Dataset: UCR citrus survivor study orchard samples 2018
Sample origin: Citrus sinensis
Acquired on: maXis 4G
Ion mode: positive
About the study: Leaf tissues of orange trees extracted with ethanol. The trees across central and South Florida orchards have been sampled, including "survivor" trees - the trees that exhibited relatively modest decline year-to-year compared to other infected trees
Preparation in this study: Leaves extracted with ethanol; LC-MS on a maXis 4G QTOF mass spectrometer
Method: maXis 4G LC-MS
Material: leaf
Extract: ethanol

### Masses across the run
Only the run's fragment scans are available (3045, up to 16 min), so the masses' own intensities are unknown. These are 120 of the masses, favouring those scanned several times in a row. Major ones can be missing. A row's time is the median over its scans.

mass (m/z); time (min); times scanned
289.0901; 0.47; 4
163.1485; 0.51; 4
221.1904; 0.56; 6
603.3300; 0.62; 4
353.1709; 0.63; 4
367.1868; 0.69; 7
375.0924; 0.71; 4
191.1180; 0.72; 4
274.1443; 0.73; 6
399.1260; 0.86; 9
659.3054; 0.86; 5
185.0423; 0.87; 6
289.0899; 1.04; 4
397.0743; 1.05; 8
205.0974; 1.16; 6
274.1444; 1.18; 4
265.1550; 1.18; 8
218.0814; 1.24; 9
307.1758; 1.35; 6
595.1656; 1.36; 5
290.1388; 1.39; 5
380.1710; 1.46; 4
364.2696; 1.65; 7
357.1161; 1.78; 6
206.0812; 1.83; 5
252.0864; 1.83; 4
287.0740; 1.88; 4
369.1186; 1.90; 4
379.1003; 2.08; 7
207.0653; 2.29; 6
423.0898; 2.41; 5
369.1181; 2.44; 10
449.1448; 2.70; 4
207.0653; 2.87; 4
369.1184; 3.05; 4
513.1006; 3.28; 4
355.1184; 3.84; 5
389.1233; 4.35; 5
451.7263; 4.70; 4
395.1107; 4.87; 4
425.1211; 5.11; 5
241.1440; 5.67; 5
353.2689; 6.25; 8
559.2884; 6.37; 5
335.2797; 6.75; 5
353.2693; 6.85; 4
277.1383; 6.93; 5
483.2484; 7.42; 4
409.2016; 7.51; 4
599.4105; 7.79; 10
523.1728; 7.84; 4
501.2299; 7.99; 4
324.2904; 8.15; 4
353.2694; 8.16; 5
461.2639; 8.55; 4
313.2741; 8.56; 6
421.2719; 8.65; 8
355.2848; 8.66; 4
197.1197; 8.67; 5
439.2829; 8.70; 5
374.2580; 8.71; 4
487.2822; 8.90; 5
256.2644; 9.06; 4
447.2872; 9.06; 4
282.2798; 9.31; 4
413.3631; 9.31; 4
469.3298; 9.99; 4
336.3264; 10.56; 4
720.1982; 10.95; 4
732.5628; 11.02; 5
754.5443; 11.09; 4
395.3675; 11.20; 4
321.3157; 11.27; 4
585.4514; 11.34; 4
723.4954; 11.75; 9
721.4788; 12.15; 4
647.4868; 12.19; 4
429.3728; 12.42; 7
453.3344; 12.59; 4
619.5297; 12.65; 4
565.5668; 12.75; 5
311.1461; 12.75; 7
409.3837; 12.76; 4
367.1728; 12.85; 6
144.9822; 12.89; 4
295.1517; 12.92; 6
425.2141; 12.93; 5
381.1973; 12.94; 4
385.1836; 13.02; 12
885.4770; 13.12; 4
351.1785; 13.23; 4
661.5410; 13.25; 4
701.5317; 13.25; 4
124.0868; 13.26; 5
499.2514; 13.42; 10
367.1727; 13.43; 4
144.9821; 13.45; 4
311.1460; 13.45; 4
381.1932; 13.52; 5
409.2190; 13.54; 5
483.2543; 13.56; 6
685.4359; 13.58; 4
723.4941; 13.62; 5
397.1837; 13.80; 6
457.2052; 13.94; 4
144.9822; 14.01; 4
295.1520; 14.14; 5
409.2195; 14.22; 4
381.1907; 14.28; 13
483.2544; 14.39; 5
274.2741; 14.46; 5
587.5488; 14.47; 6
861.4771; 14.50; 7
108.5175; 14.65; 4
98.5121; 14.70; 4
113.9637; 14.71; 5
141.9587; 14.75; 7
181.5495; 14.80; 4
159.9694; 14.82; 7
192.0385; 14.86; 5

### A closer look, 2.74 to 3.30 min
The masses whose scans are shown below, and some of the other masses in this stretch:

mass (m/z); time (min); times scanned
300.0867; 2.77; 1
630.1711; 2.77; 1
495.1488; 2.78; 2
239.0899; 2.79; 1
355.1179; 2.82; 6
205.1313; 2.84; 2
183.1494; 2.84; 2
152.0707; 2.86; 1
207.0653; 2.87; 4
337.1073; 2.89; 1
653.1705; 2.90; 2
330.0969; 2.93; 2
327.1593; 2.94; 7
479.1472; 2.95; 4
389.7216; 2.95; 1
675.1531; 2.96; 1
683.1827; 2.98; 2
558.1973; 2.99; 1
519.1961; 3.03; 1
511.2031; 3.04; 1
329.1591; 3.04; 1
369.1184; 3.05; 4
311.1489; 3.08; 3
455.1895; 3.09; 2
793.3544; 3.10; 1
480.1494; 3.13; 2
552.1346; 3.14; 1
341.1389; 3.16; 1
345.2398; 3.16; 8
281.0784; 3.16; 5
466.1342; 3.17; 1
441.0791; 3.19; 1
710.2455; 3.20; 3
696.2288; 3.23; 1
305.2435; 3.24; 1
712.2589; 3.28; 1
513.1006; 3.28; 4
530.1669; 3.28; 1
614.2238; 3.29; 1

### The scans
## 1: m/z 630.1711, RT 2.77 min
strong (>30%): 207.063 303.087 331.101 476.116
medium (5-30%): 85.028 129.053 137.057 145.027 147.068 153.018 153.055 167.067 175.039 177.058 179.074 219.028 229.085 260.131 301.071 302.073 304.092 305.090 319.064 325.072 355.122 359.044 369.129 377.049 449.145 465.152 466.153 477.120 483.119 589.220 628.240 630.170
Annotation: By mass alone: 153.055 C8H9O3+, 85.028 C4H5O2+.

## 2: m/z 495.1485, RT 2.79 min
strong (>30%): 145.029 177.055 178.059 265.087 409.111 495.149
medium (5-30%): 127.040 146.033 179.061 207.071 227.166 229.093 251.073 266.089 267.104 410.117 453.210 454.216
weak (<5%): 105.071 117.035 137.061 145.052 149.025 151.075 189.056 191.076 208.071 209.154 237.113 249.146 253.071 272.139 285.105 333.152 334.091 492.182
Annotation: Best ion formula, uncertain: C21H28NaO12+. This scan alone may not settle the call.
Peak formulas, by exact mass:
  137.061 = C8H9O2+
  145.029 = C9H5O2+
  151.075 = C9H11O2+
  177.055 = C10H9O3+
  209.154 = C13H21O2+
  237.113 = C13H17O4+
  249.146 = C13H22NaO3+
  251.073 = C7H16NaO8+
  253.071 = C12H13O6+
  495.149 = precursor
Candidates for C21H28O12 [M+Na]+, with the chance of each:
  0.14 COc1cc(C=CC(=O)OCC2OC(OC(C)(C)C(=O)O)C(O)C(O)C2O)cc(OC)c1O
  0.86 something else

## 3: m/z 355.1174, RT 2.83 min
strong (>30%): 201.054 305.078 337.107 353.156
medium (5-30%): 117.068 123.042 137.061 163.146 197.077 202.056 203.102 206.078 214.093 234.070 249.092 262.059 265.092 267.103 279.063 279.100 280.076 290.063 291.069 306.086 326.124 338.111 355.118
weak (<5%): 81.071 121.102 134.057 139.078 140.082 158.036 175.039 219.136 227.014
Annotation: Ion C20H19O6+, likely [M+H]+ of C20H18O6; structure open.

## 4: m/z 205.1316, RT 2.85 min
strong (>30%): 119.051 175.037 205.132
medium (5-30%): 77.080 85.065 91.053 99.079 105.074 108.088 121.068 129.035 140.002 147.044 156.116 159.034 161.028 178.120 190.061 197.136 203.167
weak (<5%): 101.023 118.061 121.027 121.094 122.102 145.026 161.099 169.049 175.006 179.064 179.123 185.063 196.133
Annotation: The ion is C10H18N2NaO+. This scan alone may not settle the call.

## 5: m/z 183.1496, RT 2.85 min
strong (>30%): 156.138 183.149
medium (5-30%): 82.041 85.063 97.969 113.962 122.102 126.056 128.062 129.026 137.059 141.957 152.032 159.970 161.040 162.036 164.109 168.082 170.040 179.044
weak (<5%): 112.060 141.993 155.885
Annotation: The ion is C10H19N2O+. This scan alone may not settle the call.

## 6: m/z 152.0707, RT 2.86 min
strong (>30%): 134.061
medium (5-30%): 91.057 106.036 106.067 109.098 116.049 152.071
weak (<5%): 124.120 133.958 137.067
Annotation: Ion C8H10NO2+, likely [M+H]+ of C8H9NO2; structure open. This scan alone may not settle the call.
Peak formulas, by exact mass:
  116.049 = C8H6N+ (2 H2O lost)
  134.061 = C8H8NO+ (H2O lost)
  152.071 = precursor
Candidates for C8H9NO2 [M+H]+, with the chance of each:
  0.30 N-Methylanthranilic Acid, CNc1ccccc1C(=O)O
  0.70 something else

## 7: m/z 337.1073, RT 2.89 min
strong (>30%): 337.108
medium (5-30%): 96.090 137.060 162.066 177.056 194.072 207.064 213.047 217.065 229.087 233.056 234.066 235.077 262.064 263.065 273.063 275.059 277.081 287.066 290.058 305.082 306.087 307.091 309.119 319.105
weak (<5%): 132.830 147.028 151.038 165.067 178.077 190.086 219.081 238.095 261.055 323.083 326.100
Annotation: Ion C20H17O5+, likely [M+H]+ of C20H16O5; structure open.

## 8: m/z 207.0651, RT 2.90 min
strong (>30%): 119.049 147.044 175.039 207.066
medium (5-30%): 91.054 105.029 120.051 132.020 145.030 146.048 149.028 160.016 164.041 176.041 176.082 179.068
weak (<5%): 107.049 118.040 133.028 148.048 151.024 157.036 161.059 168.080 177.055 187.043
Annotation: Likely Sinapic acid, COc1cc(C=CC(=O)O)cc(OC)c1O (C11H12O5, [M+H-H2O]+). Class: Cinnamic acids and derivatives.
Peak formulas, by exact mass:
  91.054 = C7H7+ benzyl/tropylium
  107.049 = C7H7O+ (C4H4O3 lost)
  119.049 = C8H7O+ (C3H4O3 lost)
  133.028 = C8H5O2+ (C3H6O2 lost)
  147.044 = C9H7O2+ coumaroyl acylium
  161.059 = C10H9O2+ (CH2O2 lost)
  175.039 = C10H7O3+ (CH4O lost)
  177.055 = C10H9O3+ feruloyl acylium
  207.066 = precursor
Candidates for C11H12O5 [M+H-H2O]+, with the chance of each:
  0.80 Sinapic acid, COc1cc(C=CC(=O)O)cc(OC)c1O
  0.20 something else

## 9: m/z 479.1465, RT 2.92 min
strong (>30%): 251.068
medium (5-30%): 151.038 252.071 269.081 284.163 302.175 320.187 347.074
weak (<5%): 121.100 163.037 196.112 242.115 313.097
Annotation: Best ion formula, uncertain: C28H24NaO6+. This scan alone may not settle the call.
Peak formulas, by exact mass:
  121.100 = C9H13+
  251.068 = C14H12NaO3+
  269.081 = C16H13O4+

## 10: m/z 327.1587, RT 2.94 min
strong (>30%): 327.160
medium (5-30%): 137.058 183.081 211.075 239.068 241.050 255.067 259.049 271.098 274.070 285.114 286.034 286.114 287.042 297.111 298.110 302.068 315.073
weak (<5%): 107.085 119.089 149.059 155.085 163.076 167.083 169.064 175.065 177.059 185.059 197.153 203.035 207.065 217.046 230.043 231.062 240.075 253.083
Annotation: Best ion formula, uncertain: C20H23O4+.

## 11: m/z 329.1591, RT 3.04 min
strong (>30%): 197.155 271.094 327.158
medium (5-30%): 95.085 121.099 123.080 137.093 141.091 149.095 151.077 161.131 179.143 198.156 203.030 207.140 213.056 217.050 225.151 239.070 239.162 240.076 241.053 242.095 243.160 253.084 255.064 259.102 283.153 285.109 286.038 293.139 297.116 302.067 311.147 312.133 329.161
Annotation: Best ion formula, uncertain: C16H25O7+. Another ion of the same compound would help confirm this.

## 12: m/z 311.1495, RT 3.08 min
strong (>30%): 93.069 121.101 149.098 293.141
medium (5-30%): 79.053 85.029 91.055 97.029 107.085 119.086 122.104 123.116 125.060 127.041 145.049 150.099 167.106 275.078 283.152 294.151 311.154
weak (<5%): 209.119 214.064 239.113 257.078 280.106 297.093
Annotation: The ion is C16H23O6+. This scan alone may not settle the call.
Peak formulas, by exact mass:
  85.029 = C4H5O2+
  91.055 = C7H7+
  93.069 = C7H9+
  97.029 = C5H5O2+
  107.085 = C8H11+
  119.086 = C9H11+ (C7H12O6 lost)
  121.101 = C9H13+ (C7H10O6 lost)
  123.116 = C9H15+ (C7H8O6 lost)
  125.060 = C7H9O2+ (C9H14O4 lost)
  145.049 = C6H9O4+ (C10H14O2 lost)
  167.106 = C10H15O2+ (C6H8O4 lost)

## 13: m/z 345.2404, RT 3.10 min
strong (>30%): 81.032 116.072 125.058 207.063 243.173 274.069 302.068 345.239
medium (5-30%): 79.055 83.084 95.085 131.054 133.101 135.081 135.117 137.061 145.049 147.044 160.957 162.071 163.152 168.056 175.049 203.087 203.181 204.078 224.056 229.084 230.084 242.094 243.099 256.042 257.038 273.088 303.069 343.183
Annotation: Best ion formula, uncertain: C20H34NaO3+.

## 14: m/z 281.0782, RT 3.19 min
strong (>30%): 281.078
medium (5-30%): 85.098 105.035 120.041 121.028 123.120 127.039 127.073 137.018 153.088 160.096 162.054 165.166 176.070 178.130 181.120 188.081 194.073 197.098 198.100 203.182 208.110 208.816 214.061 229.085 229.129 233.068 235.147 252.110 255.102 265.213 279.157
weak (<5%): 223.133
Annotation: Best ion formula, uncertain: C15H14NaO4+. This scan alone may not settle the call.

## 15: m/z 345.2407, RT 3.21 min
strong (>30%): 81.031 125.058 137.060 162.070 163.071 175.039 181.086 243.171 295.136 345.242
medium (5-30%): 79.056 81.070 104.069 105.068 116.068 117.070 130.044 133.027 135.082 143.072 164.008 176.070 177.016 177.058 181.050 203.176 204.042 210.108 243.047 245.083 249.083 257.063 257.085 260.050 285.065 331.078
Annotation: By mass alone: 137.060 C8H9O2+, 81.070 C6H9+.

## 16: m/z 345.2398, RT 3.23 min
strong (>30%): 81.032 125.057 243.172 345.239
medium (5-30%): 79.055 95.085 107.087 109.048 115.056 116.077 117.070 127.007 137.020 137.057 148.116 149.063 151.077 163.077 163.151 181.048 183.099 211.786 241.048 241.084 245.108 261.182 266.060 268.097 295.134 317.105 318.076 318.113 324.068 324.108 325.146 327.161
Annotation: Best ion formula, uncertain: C20H34NaO3+.
Peak formulas, by exact mass:
  79.055 = C6H7+
  81.032 = C3H6NaO+
  95.085 = C7H11+
  117.070 = C9H9+
  125.057 = C5H10NaO2+
  137.020 = C5H6NaO3+
  137.057 = C6H10NaO2+
  183.099 = C8H16NaO3+ (C12H18 lost)
  243.172 = C15H24NaO+ (C5H10O2 lost)
  261.182 = C15H26NaO2+ (C5H8O lost)
  345.239 = precursor

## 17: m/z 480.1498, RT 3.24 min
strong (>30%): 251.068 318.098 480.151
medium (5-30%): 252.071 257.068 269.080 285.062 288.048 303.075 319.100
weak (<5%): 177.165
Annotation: Ion C22H26NO11+, likely [M+H]+ of C22H25NO11; structure open. Class: Quinolines and derivatives.
Peak formulas, by exact mass:
  257.068 = C14H11NO4+•
  269.080 = C16H13O4+
  285.062 = C15H11NO5+•
  318.098 = C16H16NO6+ (C6H10O5 lost)
  480.151 = precursor

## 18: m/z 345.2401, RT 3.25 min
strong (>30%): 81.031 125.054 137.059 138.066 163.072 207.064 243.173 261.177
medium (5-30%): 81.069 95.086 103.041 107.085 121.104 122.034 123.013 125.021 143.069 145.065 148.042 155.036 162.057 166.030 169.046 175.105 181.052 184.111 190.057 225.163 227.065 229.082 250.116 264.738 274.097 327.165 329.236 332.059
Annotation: By mass alone: 138.066 C6H8N3O+, 122.034 C5H4N3O+, 107.085 C8H11+, 95.086 C7H11+, 81.069 C6H9+.

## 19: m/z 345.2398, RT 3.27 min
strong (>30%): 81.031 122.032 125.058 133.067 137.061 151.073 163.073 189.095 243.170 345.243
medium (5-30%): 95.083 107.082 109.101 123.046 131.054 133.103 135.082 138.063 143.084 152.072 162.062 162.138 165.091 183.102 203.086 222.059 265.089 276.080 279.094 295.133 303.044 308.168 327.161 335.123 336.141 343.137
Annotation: By mass alone: 109.101 C8H13+.

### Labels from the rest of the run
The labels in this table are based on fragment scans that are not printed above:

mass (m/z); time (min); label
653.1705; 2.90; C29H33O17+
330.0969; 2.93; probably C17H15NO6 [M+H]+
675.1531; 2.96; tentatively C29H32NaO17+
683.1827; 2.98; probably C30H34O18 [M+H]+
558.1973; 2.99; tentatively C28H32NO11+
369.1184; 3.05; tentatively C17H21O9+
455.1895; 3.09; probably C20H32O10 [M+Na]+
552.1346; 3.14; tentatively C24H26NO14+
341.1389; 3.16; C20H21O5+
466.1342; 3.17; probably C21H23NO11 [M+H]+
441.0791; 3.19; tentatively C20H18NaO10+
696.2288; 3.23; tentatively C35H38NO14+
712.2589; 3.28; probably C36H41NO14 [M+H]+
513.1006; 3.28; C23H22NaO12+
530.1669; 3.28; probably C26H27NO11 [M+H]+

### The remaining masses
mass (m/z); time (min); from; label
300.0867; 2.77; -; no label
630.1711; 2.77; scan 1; no label
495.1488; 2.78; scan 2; tentatively C21H28NaO12+
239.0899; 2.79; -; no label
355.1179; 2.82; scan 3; probably C20H18O6 [M+H]+
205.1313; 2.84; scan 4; probably C10H18N2NaO+
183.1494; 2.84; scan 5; probably C10H19N2O+
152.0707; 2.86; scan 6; probably C8H9NO2 [M+H]+
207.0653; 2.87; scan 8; likely Sinapic acid, C11H12O5 [M+H-H2O]+
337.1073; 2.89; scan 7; probably C20H16O5 [M+H]+
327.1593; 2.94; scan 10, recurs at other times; tentatively C20H23O4+ (perhaps background, or a peak's tail)
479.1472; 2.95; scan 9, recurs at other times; tentatively C28H24NaO6+ (perhaps background, or a peak's tail)
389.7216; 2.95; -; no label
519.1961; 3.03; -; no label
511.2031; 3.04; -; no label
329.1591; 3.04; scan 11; tentatively C16H25O7+
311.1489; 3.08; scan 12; probably C16H23O6+
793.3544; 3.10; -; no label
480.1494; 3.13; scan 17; probably C22H25NO11 [M+H]+
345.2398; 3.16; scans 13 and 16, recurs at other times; tentatively C20H34NaO3+ (perhaps background, or a peak's tail)
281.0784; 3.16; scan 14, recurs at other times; tentatively C15H14NaO4+ (perhaps background, or a peak's tail)
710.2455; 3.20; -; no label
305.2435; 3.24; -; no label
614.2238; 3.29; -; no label